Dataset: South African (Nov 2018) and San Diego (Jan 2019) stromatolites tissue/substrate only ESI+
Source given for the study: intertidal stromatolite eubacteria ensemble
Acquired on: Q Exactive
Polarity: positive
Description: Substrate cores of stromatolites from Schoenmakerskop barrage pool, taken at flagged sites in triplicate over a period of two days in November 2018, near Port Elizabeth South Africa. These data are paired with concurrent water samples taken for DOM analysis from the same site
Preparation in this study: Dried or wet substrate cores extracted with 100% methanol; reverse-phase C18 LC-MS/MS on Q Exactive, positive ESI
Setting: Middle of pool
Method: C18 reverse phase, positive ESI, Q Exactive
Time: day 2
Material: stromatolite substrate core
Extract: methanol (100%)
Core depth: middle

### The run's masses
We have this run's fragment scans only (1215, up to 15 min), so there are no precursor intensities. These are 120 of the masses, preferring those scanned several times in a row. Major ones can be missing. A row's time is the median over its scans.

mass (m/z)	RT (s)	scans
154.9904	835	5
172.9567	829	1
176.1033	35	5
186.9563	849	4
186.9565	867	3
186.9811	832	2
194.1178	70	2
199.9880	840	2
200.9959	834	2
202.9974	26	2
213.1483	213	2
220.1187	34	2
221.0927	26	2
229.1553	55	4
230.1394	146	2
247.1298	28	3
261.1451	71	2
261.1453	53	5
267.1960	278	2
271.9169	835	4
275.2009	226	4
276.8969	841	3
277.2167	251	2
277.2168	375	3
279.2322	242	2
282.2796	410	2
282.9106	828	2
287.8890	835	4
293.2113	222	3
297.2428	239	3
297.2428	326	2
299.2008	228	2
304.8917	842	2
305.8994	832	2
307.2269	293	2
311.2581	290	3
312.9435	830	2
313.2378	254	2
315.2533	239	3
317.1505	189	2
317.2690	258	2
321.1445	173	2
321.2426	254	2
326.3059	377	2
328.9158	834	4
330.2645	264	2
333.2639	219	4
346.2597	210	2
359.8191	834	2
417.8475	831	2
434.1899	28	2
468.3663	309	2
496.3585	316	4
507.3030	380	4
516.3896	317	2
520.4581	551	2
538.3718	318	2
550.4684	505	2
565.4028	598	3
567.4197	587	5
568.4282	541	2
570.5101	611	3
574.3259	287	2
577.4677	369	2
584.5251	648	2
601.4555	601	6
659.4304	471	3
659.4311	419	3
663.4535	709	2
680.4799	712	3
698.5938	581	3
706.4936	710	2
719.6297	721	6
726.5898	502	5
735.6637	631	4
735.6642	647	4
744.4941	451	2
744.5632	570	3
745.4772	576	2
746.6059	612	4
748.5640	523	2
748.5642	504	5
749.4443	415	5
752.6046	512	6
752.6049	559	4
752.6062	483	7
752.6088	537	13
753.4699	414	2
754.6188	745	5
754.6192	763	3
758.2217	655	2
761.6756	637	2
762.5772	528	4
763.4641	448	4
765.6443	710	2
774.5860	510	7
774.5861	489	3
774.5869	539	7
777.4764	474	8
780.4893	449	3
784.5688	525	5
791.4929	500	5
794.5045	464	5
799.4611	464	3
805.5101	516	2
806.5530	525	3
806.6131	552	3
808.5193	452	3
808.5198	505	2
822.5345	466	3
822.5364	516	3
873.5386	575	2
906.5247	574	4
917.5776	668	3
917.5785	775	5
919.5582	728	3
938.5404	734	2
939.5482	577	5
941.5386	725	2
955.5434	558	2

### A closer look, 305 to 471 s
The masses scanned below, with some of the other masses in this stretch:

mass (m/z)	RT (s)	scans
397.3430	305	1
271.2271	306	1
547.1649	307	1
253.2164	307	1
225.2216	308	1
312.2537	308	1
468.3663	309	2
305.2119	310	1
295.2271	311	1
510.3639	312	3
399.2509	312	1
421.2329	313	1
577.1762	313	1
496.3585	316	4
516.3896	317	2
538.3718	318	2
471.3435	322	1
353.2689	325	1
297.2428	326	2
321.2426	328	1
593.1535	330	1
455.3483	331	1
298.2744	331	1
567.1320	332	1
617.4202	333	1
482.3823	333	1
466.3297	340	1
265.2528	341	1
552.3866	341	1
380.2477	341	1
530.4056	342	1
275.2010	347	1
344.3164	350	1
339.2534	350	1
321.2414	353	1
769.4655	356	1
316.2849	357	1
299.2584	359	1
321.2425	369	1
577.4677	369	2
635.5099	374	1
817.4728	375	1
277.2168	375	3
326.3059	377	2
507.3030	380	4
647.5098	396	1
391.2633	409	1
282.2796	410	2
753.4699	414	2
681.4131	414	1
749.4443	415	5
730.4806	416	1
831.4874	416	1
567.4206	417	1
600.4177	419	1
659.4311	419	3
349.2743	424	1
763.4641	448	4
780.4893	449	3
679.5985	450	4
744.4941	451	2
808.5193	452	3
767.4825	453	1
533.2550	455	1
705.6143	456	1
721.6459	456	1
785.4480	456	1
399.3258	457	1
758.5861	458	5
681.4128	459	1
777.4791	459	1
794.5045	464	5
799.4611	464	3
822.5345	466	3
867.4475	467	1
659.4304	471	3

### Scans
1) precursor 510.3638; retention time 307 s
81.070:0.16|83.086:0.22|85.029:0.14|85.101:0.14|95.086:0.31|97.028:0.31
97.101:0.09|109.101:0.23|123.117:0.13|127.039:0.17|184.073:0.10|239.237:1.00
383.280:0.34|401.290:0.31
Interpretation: Likely formula C25H48O9 ([M+NH4]+, ion C25H52NO9+).
Assigned peaks: 401.290 C22H41O6+ | 383.280 C22H39O5+ | 239.237 C16H31O+ | 127.039 C6H7O3+ | 123.117 C9H15+ | 109.101 C8H13+ | 97.101 C7H13+ | 97.028 C5H5O2+ | 95.086 C7H11+ | 85.101 C6H13+ | 85.029 C4H5O2+ | 83.086 C6H11+ | 81.070 C6H9+
Chance of each structure for C25H48O9 [M+NH4]+: CCCCCCCCCCCCCCCC(=O)OCC1OC(OCC(O)CO)C(O)C(O)C1O 14% | CCCCCCCCCCCCCCCC(=O)OCC1OC(OC(CO)CO)C(O)C(O)C1O (in silico) 3% | not listed 83%

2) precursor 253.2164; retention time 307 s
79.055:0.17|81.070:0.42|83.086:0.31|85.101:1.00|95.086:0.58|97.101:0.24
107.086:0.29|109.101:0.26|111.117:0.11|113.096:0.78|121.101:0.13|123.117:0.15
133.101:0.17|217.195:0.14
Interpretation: [M+H-H2O]+ of C16H30O3; best candidate, uncertain: 10-keto palmitic acid, CCCCCCC(=O)CCCCCCCCC(=O)O.
Assigned peaks: 217.195 C16H25+ (loss of 2 H2O) | 133.101 C10H13+ | 123.117 C9H15+ | 121.101 C9H13+ | 113.096 C7H13O+ | 111.117 C8H15+ | 109.101 C8H13+ | 107.086 C8H11+ | 97.101 C7H13+ | 95.086 C7H11+ | 85.101 C6H13+ | 83.086 C6H11+ | 81.070 C6H9+ | 79.055 C6H7+
Chance of each structure for C16H30O3 [M+H-H2O]+: 10-keto palmitic acid, CCCCCCC(=O)CCCCCCCCC(=O)O 56% | not listed 44%

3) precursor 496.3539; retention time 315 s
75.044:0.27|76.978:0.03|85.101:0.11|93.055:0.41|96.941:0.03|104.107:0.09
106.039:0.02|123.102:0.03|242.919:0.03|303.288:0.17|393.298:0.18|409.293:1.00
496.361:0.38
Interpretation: By mass alone: 104.107 C5H14NO+, 93.055 C3H9O3+, 85.101 C6H13+, 75.044 C3H7O2+. No formula scored well. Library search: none.

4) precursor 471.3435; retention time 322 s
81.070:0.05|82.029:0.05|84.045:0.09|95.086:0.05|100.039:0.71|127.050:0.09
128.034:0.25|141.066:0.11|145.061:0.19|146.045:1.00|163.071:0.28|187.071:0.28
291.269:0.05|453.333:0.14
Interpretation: Likely formula C25H46N2O6 ([M+H]+, ion C25H47N2O6+). Likely class: Carboxylic acids and derivatives.
Assigned peaks: 453.333 C25H45N2O5+ (loss of H2O) | 291.269 C20H35O+ | 187.071 C7H11N2O4+ | 163.071 C5H11N2O4+ | 146.045 C5H8NO4+ | 145.061 C5H9N2O3+ | 141.066 C6H9N2O2+ | 128.034 C5H6NO3+ | 127.050 C5H7N2O2+ | 100.039 C4H6NO2+ | 95.086 C7H11+ | 84.045 C4H6NO+ | 82.029 C4H4NO+ | 81.070 C6H9+

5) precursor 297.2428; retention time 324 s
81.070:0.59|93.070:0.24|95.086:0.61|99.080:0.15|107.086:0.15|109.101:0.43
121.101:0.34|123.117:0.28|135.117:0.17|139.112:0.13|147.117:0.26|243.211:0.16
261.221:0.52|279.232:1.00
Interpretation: The ion is C18H33O3+.
Assigned peaks: 279.232 C18H31O2+ (loss of H2O) | 261.221 C18H29O+ (loss of 2 H2O) | 243.211 C18H27+ (loss of 3 H2O) | 147.117 C11H15+ | 139.112 C9H15O+ | 135.117 C10H15+ | 123.117 C9H15+ | 121.101 C9H13+ | 109.101 C8H13+ | 107.086 C8H11+ | 99.080 C6H11O+ | 95.086 C7H11+ | 93.070 C7H9+ | 81.070 C6H9+

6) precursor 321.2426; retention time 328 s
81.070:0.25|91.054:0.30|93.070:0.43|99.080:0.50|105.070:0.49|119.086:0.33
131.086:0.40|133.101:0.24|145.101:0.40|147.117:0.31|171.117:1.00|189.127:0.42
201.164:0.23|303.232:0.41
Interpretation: The ion is C20H33O3+.
Assigned peaks: 303.232 C20H31O2+ (loss of H2O) | 201.164 C15H21+ | 189.127 C13H17O+ | 171.117 C13H15+ | 147.117 C11H15+ | 145.101 C11H13+ | 133.101 C10H13+ | 131.086 C10H11+ | 119.086 C9H11+ | 105.070 C8H9+ | 99.080 C6H11O+ | 93.070 C7H9+ | 91.054 C7H7+ | 81.070 C6H9+

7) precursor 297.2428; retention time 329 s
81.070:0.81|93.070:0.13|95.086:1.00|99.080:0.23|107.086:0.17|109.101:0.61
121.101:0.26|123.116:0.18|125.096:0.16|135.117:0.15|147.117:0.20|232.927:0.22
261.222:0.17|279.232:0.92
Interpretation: The ion is C18H33O3+.
Assigned peaks: 279.232 C18H31O2+ (loss of H2O) | 261.222 C18H29O+ (loss of 2 H2O) | 147.117 C11H15+ | 135.117 C10H15+ | 125.096 C8H13O+ | 123.116 C9H15+ | 121.101 C9H13+ | 109.101 C8H13+ | 107.086 C8H11+ | 99.080 C6H11O+ | 95.086 C7H11+ | 93.070 C7H9+ | 81.070 C6H9+

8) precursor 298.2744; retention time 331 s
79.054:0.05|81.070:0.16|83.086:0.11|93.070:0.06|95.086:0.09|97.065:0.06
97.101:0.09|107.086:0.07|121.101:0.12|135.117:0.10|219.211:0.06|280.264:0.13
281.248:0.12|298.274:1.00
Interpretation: Tentatively the lipid NAE 16:1 (C18H35NO2, [M+H]+).
Assigned peaks: 298.274 C18H36NO2+ (precursor) | 281.248 C18H33O2+ (loss of NH3) | 280.264 C18H34NO+ (loss of H2O) | 219.211 C16H27+ | 135.117 C10H15+ | 121.101 C9H13+ | 107.086 C8H11+ | 97.101 C7H13+ | 97.065 C6H9O+ | 95.086 C7H11+ | 93.070 C7H9+ | 83.086 C6H11+ | 81.070 C6H9+ | 79.054 C6H7+

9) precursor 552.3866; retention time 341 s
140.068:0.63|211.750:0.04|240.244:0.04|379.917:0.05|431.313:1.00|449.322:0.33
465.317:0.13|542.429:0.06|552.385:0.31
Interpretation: Ion formula probably C29H55NNaO7+.
Assigned peaks: 552.385 C29H55NNaO7+ (precursor) | 449.322 C25H46NaO5+ | 431.313 C25H44NaO4+ | 140.068 C5H11NNaO2+

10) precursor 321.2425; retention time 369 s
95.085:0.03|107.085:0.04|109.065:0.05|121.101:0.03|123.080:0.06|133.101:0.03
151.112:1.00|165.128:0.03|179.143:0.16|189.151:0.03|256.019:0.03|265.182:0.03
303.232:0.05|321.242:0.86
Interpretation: The ion is C20H33O3+.
Assigned peaks: 321.242 C20H33O3+ (precursor) | 303.232 C20H31O2+ (loss of H2O) | 179.143 C12H19O+ | 151.112 C10H15O+ | 123.080 C8H11O+ | 109.065 C7H9O+ | 107.085 C8H11+

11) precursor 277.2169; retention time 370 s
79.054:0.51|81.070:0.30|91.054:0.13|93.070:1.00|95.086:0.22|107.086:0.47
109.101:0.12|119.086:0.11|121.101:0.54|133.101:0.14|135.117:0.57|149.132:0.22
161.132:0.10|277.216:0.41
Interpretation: The ion is C18H29O2+.
Assigned peaks: 277.216 C18H29O2+ (precursor) | 161.132 C12H17+ | 149.132 C11H17+ | 135.117 C10H15+ | 133.101 C10H13+ | 121.101 C9H13+ | 119.086 C9H11+ | 109.101 C8H13+ | 107.086 C8H11+ | 95.086 C7H11+ | 93.070 C7H9+ | 91.054 C7H7+ | 81.070 C6H9+ | 79.054 C6H7+

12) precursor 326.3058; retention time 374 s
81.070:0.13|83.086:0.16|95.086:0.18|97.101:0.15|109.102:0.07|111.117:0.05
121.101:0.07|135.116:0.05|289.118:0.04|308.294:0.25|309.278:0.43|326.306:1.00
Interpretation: The ion is C20H40NO2+. Likely class: Organonitrogen compounds.
Assigned peaks: 326.306 C20H40NO2+ (precursor) | 309.278 C20H37O2+ (loss of NH3) | 308.294 C20H38NO+ (loss of H2O) | 135.116 C10H15+ | 121.101 C9H13+ | 111.117 C8H15+ | 109.102 C8H13+ | 97.101 C7H13+ | 95.086 C7H11+ | 83.086 C6H11+ | 81.070 C6H9+

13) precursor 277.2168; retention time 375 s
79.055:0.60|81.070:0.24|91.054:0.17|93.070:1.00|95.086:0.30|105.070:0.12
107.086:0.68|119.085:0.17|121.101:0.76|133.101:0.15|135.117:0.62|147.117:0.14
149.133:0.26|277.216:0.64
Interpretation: The ion is C18H29O2+.
Assigned peaks: 277.216 C18H29O2+ (precursor) | 149.133 C11H17+ | 147.117 C11H15+ | 135.117 C10H15+ | 133.101 C10H13+ | 121.101 C9H13+ | 119.085 C9H11+ | 107.086 C8H11+ | 105.070 C8H9+ | 95.086 C7H11+ | 93.070 C7H9+ | 91.054 C7H7+ | 81.070 C6H9+ | 79.055 C6H7+

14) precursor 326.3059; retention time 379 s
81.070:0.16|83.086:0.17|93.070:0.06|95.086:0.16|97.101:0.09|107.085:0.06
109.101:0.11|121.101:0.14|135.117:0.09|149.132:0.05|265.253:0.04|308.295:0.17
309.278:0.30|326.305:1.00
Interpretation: Tentatively the lipid NAE 18:1 (C20H39NO2, [M+H]+).
Assigned peaks: 326.305 C20H40NO2+ (precursor) | 309.278 C20H37O2+ (loss of NH3) | 308.295 C20H38NO+ (loss of H2O) | 265.253 C18H33O+ (loss of C2H7NO) | 149.132 C11H17+ | 135.117 C10H15+ | 121.101 C9H13+ | 109.101 C8H13+ | 107.085 C8H11+ | 97.101 C7H13+ | 95.086 C7H11+ | 93.070 C7H9+ | 83.086 C6H11+ | 81.070 C6H9+

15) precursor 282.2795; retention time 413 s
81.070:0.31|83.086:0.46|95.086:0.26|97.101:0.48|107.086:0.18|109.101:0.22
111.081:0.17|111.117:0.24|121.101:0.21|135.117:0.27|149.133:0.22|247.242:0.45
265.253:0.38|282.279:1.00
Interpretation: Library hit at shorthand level: FA 18:1 amide | C18H35NO | [M+H]+. Compound class: fatty acid amide.
Assigned peaks: 282.279 C18H36NO+ (precursor) | 265.253 C18H33O+ (loss of NH3) | 247.242 C18H31+ (loss of H2O + NH3) | 149.133 C11H17+ | 135.117 C10H15+ | 121.101 C9H13+ | 111.117 C8H15+ | 111.081 C7H11O+ | 109.101 C8H13+ | 107.086 C8H11+ | 97.101 C7H13+ | 95.086 C7H11+ | 83.086 C6H11+ | 81.070 C6H9+

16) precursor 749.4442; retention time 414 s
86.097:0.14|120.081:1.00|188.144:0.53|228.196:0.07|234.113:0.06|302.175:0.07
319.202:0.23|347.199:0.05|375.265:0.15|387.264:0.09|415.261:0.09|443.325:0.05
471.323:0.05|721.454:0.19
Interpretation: By mass alone: 120.081 C8H10N+, 86.097 C5H12N+. Possible markers: 120.081 (phenylalanine immonium). No formula scored well. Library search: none.

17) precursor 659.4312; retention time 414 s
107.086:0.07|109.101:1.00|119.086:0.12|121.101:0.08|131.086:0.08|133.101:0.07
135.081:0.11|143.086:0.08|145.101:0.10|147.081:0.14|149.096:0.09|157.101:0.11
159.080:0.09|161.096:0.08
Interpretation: [M+H]+, C42H58O6, CC(=O)OC1CC(C)(C)C(=C=CC(C)=CC=CC(C)=CC=CC=C(C)C=CC=C(C)C(=O)CC23OC2(C)CC(O)CC3(C)C)C(C)(O)C1, Fucoxanthin [level 2] A positional isomer or stereoisomer could give the same spectrum. (Prenol lipids).
Assigned peaks: 161.096 C11H13O+ | 159.080 C11H11O+ | 157.101 C12H13+ | 149.096 C10H13O+ | 147.081 C10H11O+ | 145.101 C11H13+ | 143.086 C11H11+ | 135.081 C9H11O+ | 133.101 C10H13+ | 131.086 C10H11+ | 121.101 C9H13+ | 119.086 C9H11+ | 109.101 C8H13+ | 107.086 C8H11+

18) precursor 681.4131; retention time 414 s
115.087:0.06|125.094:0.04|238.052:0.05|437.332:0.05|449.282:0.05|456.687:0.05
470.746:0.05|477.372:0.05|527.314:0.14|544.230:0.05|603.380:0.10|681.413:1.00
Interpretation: [M+Na]+ of C42H58O6; best candidate, uncertain: Fucoxanthin, CC(=O)OC1CC(C)(C)C(=C=CC(C)=CC=CC(C)=CC=CC=C(C)C=CC=C(C)C(=O)CC23OC2(C)CC(O)CC3(C)C)C(C)(O)C1.
Assigned peaks: 681.413 C42H58NaO6+ (precursor) | 603.380 C40H52NaO3+ (loss of C2H6O3) | 527.314 C33H44NaO4+ | 449.282 C31H38NaO+ | 125.094 C6H14NaO+
Chance of each structure for C42H58O6 [M+Na]+: Fucoxanthin, CC(=O)OC1CC(C)(C)C(=C=CC(C)=CC=CC(C)=CC=CC=C(C)C=CC=C(C)C(=O)CC23OC2(C)CC(O)CC3(C)C)C(C)(O)C1 56% | not listed 44%

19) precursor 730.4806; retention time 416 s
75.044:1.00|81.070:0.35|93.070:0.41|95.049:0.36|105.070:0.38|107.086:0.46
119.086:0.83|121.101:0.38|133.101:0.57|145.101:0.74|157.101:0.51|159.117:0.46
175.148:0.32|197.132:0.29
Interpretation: By mass alone: 159.117 C12H15+, 157.101 C12H13+, 145.101 C11H13+, 133.101 C10H13+, 121.101 C9H13+, 119.086 C9H11+, 107.086 C8H11+, 105.070 C8H9+, 95.049 C6H7O+, 93.070 C7H9+, 81.070 C6H9+, 75.044 C3H7O2+. Candidate ion formulas, none certain: C42H69NO7P+ 0.37. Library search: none.

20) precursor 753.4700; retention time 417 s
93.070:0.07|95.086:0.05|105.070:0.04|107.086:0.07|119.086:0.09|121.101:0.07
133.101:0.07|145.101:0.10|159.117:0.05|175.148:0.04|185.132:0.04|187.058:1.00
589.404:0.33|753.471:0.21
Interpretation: Likely formula C46H66O7 ([M+Na]+, ion C46H66NaO7+). Likely class: Prenol lipids.
Assigned peaks: 753.471 C46H66NaO7+ (precursor) | 589.404 C40H54NaO2+ | 187.058 C6H12NaO5+ | 185.132 C14H17+ | 175.148 C13H19+ | 159.117 C12H15+ | 145.101 C11H13+ | 133.101 C10H13+ | 121.101 C9H13+ | 119.086 C9H11+ | 107.086 C8H11+ | 105.070 C8H9+ | 95.086 C7H11+ | 93.070 C7H9+
Chance of each structure for C46H66O7 [M+Na]+: Myxoxanthophyll, CC(C=CC=C(C)C=CC=C(C)C=CC(OC1OC(C)C(O)C(O)C1O)C(C)(C)O)=CC=CC=C(C)C=CC=C(C)C=CC1=C(C)CC(O)CC1(C)C 16% | not listed 84%

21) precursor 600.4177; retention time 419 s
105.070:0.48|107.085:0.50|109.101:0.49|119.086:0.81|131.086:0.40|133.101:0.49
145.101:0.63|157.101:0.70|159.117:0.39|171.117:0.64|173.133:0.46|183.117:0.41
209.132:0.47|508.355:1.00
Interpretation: By mass alone: 173.133 C13H17+, 171.117 C13H15+, 159.117 C12H15+, 157.101 C12H13+, 145.101 C11H13+, 133.101 C10H13+, 131.086 C10H11+, 119.086 C9H11+, 109.101 C8H13+, 107.085 C8H11+, 105.070 C8H9+. Candidate ion formulas, none certain: C36H59NO4P+ 0.22. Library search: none.

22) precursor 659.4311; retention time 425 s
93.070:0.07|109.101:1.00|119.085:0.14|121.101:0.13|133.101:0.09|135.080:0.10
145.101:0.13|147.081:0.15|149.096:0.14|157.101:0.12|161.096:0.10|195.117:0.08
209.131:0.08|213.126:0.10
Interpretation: [M+H]+ of C42H58O6. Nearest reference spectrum Fucoxanthin, CC(=O)OC1CC(C)(C)C(=C=CC(C)=CC=CC(C)=CC=CC=C(C)C=CC=C(C)C(=O)CC23OC2(C)CC(O)CC3(C)C)C(C)(O)C1; the fit is partial, so an isomer is as likely.
Assigned peaks: 195.117 C15H15+ | 161.096 C11H13O+ | 157.101 C12H13+ | 149.096 C10H13O+ | 147.081 C10H11O+ | 145.101 C11H13+ | 135.080 C9H11O+ | 133.101 C10H13+ | 121.101 C9H13+ | 119.085 C9H11+ | 109.101 C8H13+ | 93.070 C7H9+

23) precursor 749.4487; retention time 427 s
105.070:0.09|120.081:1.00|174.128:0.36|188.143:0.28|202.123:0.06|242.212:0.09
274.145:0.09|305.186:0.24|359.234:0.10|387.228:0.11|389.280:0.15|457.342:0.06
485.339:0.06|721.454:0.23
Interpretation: Likely formula C42H60N4O8 ([M+H]+, ion C42H61N4O8+). Likely class: Peptidomimetics.
Assigned peaks: 721.454 C41H61N4O7+ (loss of CO) | 485.339 C29H45N2O4+ | 457.342 C28H45N2O3+ | 389.280 C23H37N2O3+ | 387.228 C22H31N2O4+ | 359.234 C21H31N2O3+ | 305.186 C17H25N2O3+ | 242.212 C14H28NO2+ | 202.123 C13H16NO+ | 188.143 C13H18N+ | 174.128 C12H16N+ | 120.081 C8H10N+ | 105.070 C8H9+

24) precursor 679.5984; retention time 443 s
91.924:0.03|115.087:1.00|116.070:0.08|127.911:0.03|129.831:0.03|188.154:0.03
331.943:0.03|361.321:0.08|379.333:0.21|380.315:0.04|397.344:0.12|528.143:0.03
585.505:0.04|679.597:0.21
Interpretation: Likely formula C41H78N2O5 ([M+H]+, ion C41H79N2O5+). Likely class: Carboxylic acids and derivatives.
Assigned peaks: 679.597 C41H79N2O5+ (precursor) | 397.344 C23H45N2O3+ | 380.315 C23H42NO3+ | 379.333 C23H43N2O2+ | 361.321 C23H41N2O+ | 116.070 C5H10NO2+ | 115.087 C5H11N2O+
Chance of each structure for C41H78N2O5 [M+H]+: CCCCCCCCC=CCCCCCCCC(=O)OC(CCCCCCCCCCCCCCC)CC(=O)NC(CCCN)C(=O)O (in silico) 10% | CCCCCCCCC=CCCCCCCCC(=O)OC(CCCCCCCCC)CCCCCCCC(=O)NC(CCCN)C(=O)O 10% | not listed 80%

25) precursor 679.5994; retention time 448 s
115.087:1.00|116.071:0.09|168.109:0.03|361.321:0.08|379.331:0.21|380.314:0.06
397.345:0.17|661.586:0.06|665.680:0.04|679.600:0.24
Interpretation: Likely formula C41H78N2O5 ([M+H]+, ion C41H79N2O5+). Likely class: Carboxylic acids and derivatives.
Assigned peaks: 679.600 C41H79N2O5+ (precursor) | 661.586 C41H77N2O4+ (loss of H2O) | 379.331 C23H43N2O2+ | 361.321 C23H41N2O+ | 116.071 C5H10NO2+ | 115.087 C5H11N2O+
Chance of each structure for C41H78N2O5 [M+H]+: CCCCCCCCC=CCCCCCCCC(=O)OC(CCCCCCCCCCCCCCC)CC(=O)NC(CCCN)C(=O)O (in silico) 10% | CCCCCCCCC=CCCCCCCCC(=O)OC(CCCCCCCCC)CCCCCCCC(=O)NC(CCCN)C(=O)O 10% | not listed 80%

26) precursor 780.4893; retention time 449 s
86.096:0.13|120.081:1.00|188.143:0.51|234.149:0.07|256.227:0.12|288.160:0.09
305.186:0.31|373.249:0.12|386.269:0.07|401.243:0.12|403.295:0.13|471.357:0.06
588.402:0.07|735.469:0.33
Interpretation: Likely formula C43H62N4O8 ([M+NH4]+, ion C43H66N5O8+). Likely class: Peptidomimetics.
Assigned peaks: 735.469 C42H63N4O7+ (loss of CH3NO) | 588.402 C33H54N3O6+ | 471.357 C29H47N2O3+ | 403.295 C24H39N2O3+ | 401.243 C23H33N2O4+ | 386.269 C24H36NO3+ | 373.249 C22H33N2O3+ | 305.186 C17H25N2O3+ | 288.160 C17H22NO3+ | 256.227 C15H30NO2+ | 234.149 C14H20NO2+ | 188.143 C13H18N+ | 120.081 C8H10N+ | 86.096 C5H12N+

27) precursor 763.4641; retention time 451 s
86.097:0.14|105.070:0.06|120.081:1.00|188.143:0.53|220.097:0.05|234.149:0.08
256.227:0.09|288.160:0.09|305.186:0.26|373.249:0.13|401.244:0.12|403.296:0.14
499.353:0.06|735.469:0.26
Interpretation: Elutes with scan 26, and together they fit one molecule, C43H62N4O8, as [M+NH4]+ there and [M+H]+ here. That would make the ion C43H63N4O8+.
Assigned peaks: 735.469 C42H63N4O7+ (loss of CO) | 499.353 C30H47N2O4+ | 403.296 C24H39N2O3+ | 401.244 C23H33N2O4+ | 373.249 C22H33N2O3+ | 305.186 C17H25N2O3+ | 288.160 C17H22NO3+ | 256.227 C15H30NO2+ | 234.149 C14H20NO2+ | 220.097 C12H14NO3+ | 188.143 C13H18N+ | 120.081 C8H10N+ | 105.070 C8H9+ | 86.097 C5H12N+

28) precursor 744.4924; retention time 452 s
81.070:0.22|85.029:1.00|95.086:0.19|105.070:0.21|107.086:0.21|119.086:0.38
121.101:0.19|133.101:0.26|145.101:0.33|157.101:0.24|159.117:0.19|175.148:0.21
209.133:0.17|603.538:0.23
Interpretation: By mass alone: 159.117 C12H15+, 157.101 C12H13+, 145.101 C11H13+, 133.101 C10H13+, 121.101 C9H13+, 119.086 C9H11+, 107.086 C8H11+, 105.070 C8H9+, 95.086 C7H11+, 85.029 C4H5O2+, 81.070 C6H9+. Candidate ion formulas, none certain: C39H70NO12+ 0.10. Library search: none.

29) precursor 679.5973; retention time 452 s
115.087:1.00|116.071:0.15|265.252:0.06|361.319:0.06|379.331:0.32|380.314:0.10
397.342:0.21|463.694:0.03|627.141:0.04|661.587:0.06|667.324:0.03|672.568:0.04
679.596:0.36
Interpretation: Likely formula C41H78N2O5 ([M+H]+, ion C41H79N2O5+).
Assigned peaks: 679.596 C41H79N2O5+ (precursor) | 661.587 C41H77N2O4+ (loss of H2O) | 397.342 C23H45N2O3+ | 379.331 C23H43N2O2+ | 265.252 C18H33O+ | 116.071 C5H10NO2+ | 115.087 C5H11N2O+
Chance of each structure for C41H78N2O5 [M+H]+: CCCCCCCCC=CCCCCCCCC(=O)OC(CCCCCCCCCCCCCCC)CC(=O)NC(CCCN)C(=O)O (in silico) 10% | CCCCCCCCC=CCCCCCCCC(=O)OC(CCCCCCCCC)CCCCCCCC(=O)NC(CCCN)C(=O)O 10% | not listed 80%

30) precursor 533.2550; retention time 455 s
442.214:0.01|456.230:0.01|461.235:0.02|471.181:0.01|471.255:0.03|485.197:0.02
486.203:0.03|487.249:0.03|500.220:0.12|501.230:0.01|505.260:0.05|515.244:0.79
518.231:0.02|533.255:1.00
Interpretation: Likely formula C33H32N4O3 ([M+H]+, ion C33H33N4O3+). Likely class: Tetrapyrroles and derivatives.
Assigned peaks: 533.255 C33H33N4O3+ (precursor) | 515.244 C33H31N4O2+ (loss of H2O) | 505.260 C32H33N4O2+ (loss of CO) | 500.220 C32H28N4O2+• | 471.255 C32H31N4+ (loss of CH2O3)

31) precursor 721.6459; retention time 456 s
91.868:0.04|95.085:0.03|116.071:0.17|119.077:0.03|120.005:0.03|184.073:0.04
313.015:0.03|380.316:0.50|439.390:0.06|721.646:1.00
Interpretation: Candidate ion formulas, none certain: C44H85N2O5+ 0.76. Under C44H85N2O5+: peaks explained: 439.390 C26H51N2O3+, 380.316 C23H42NO3+, 116.071 C5H10NO2+, 95.085 C7H11+. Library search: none.

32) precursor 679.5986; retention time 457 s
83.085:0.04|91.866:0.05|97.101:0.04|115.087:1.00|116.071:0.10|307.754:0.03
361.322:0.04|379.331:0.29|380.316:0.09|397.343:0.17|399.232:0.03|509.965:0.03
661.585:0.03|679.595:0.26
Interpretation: Likely formula C41H78N2O5 ([M+H]+, ion C41H79N2O5+). Likely class: Carboxylic acids and derivatives.
Assigned peaks: 679.595 C41H79N2O5+ (precursor) | 397.343 C23H45N2O3+ | 380.316 C23H42NO3+ | 379.331 C23H43N2O2+ | 361.322 C23H41N2O+ | 116.071 C5H10NO2+ | 115.087 C5H11N2O+
Chance of each structure for C41H78N2O5 [M+H]+: CCCCCCCCC=CCCCCCCCC(=O)OC(CCCCCCCCCCCCCCC)CC(=O)NC(CCCN)C(=O)O (in silico) 10% | CCCCCCCCC=CCCCCCCCC(=O)OC(CCCCCCCCC)CCCCCCCC(=O)NC(CCCN)C(=O)O 10% | not listed 80%

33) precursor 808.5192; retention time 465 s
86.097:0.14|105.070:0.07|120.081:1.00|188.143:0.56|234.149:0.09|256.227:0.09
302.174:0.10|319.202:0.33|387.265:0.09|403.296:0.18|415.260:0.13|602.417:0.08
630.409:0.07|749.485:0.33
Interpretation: By mass alone: 120.081 C8H10N+, 105.070 C8H9+, 86.097 C5H12N+. Possible markers: 120.081 (phenylalanine immonium). No formula scored well. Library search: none.

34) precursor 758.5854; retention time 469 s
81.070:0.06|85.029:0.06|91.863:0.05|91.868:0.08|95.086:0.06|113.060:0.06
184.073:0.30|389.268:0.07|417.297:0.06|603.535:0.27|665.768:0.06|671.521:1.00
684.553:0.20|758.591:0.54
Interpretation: By mass alone: 113.060 C6H9O2+, 95.086 C7H11+, 85.029 C4H5O2+, 81.070 C6H9+. No formula scored well. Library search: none.

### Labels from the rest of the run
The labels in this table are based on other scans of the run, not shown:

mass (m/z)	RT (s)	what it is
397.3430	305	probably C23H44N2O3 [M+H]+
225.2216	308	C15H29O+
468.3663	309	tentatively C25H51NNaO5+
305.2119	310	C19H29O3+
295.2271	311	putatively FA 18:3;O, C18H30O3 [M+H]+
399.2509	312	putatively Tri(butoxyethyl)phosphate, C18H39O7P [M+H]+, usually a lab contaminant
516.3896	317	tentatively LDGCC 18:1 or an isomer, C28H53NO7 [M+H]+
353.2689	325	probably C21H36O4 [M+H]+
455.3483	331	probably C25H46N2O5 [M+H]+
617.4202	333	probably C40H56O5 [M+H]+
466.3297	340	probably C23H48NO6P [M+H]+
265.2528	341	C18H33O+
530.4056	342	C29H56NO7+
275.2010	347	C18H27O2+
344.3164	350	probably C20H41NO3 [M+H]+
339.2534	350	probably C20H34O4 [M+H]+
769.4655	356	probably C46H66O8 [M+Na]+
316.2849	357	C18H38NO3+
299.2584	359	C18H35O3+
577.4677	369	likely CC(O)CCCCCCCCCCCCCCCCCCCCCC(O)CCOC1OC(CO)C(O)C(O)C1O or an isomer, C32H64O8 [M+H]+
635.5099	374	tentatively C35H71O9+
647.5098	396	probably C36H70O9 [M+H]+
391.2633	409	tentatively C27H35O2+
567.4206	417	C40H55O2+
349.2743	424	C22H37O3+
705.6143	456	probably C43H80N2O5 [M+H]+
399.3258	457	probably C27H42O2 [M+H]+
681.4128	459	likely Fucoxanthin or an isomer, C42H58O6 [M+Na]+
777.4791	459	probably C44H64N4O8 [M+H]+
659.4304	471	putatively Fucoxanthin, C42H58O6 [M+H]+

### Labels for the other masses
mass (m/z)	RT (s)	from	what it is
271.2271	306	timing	probably [M+H]+ of the molecule that gives 253.2164 (tentatively 10-keto palmitic acid)
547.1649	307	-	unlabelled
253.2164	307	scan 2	tentatively 10-keto palmitic acid, C16H30O3 [M+H-H2O]+
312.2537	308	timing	probably [M+NH4]+ of the molecule that gives 295.2271 (putatively FA 18:3;O)
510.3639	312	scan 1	probably C25H48O9 [M+NH4]+
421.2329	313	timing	probably [M+Na]+ of the molecule that gives 399.2509 (putatively Tri(butoxyethyl)phosphate), usually a lab contaminant
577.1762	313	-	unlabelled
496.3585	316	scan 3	unlabelled
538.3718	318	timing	probably [M+Na]+ of the molecule that gives 516.3896 (tentatively LDGCC 18:1 or an isomer)
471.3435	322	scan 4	probably C25H46N2O6 [M+H]+
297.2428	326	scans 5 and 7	C18H33O3+
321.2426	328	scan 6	C20H33O3+
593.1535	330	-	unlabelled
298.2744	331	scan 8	tentatively NAE 16:1, C18H35NO2 [M+H]+
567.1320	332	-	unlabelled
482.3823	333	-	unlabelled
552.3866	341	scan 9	tentatively C29H55NNaO7+
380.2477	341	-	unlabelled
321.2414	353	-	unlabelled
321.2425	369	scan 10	C20H33O3+
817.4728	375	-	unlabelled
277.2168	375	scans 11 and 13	C18H29O2+
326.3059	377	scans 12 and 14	tentatively NAE 18:1, C20H39NO2 [M+H]+
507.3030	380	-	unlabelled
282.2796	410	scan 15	putatively FA 18:1 amide, C18H35NO [M+H]+, usually a lab contaminant
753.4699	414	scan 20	probably C46H66O7 [M+Na]+
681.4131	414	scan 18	tentatively Fucoxanthin, C42H58O6 [M+Na]+
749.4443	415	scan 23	probably C42H60N4O8 [M+H]+
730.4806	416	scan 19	unlabelled
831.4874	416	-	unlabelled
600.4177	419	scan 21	unlabelled
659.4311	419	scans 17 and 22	putatively Fucoxanthin, C42H58O6 [M+H]+
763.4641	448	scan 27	probably C43H62N4O8 [M+H]+
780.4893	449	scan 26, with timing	probably [M+NH4]+ of the molecule that gives 763.4641 (C43H62N4O8)
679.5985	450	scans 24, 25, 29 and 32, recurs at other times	probably C41H78N2O5 [M+H]+ (perhaps background, or a peak's tail)
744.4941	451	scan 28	unlabelled
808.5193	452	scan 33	unlabelled
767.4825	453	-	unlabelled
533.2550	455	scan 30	probably C33H32N4O3 [M+H]+
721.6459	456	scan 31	unlabelled
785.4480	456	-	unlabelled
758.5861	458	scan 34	unlabelled
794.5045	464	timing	probably [M+NH4]+ of the molecule that gives 777.4791 (C44H64N4O8)
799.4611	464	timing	probably [M+Na]+ of the molecule that gives 777.4791 (C44H64N4O8)
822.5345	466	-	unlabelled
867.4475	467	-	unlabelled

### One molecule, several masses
- At 307 s, 2 masses probably come from one molecule, tentatively 10-keto palmitic acid (C16H30O3): 253.2164 [M+H-H2O]+ and 271.2271 [M+H]+.
- At 311 s, 2 masses probably come from one molecule, putatively FA 18:3;O (C18H30O3): 295.2271 [M+H]+ and 312.2537 [M+NH4]+.
- At 312 s, 2 masses probably come from one molecule, putatively Tri(butoxyethyl)phosphate (C18H39O7P), usually a lab contaminant: 399.2509 [M+H]+ and 421.2329 [M+Na]+.
- At 317 s, 2 masses probably come from one molecule, tentatively LDGCC 18:1 or an isomer (C28H53NO7): 516.3896 [M+H]+ and 538.3718 [M+Na]+.
- At 448 s, 2 masses probably come from one molecule, C43H62N4O8: 763.4641 [M+H]+ and 780.4893 [M+NH4]+.
- At 459 s, 3 masses probably come from one molecule, C44H64N4O8: 777.4791 [M+H]+, 799.4611 [M+Na]+ and 794.5045 [M+NH4]+.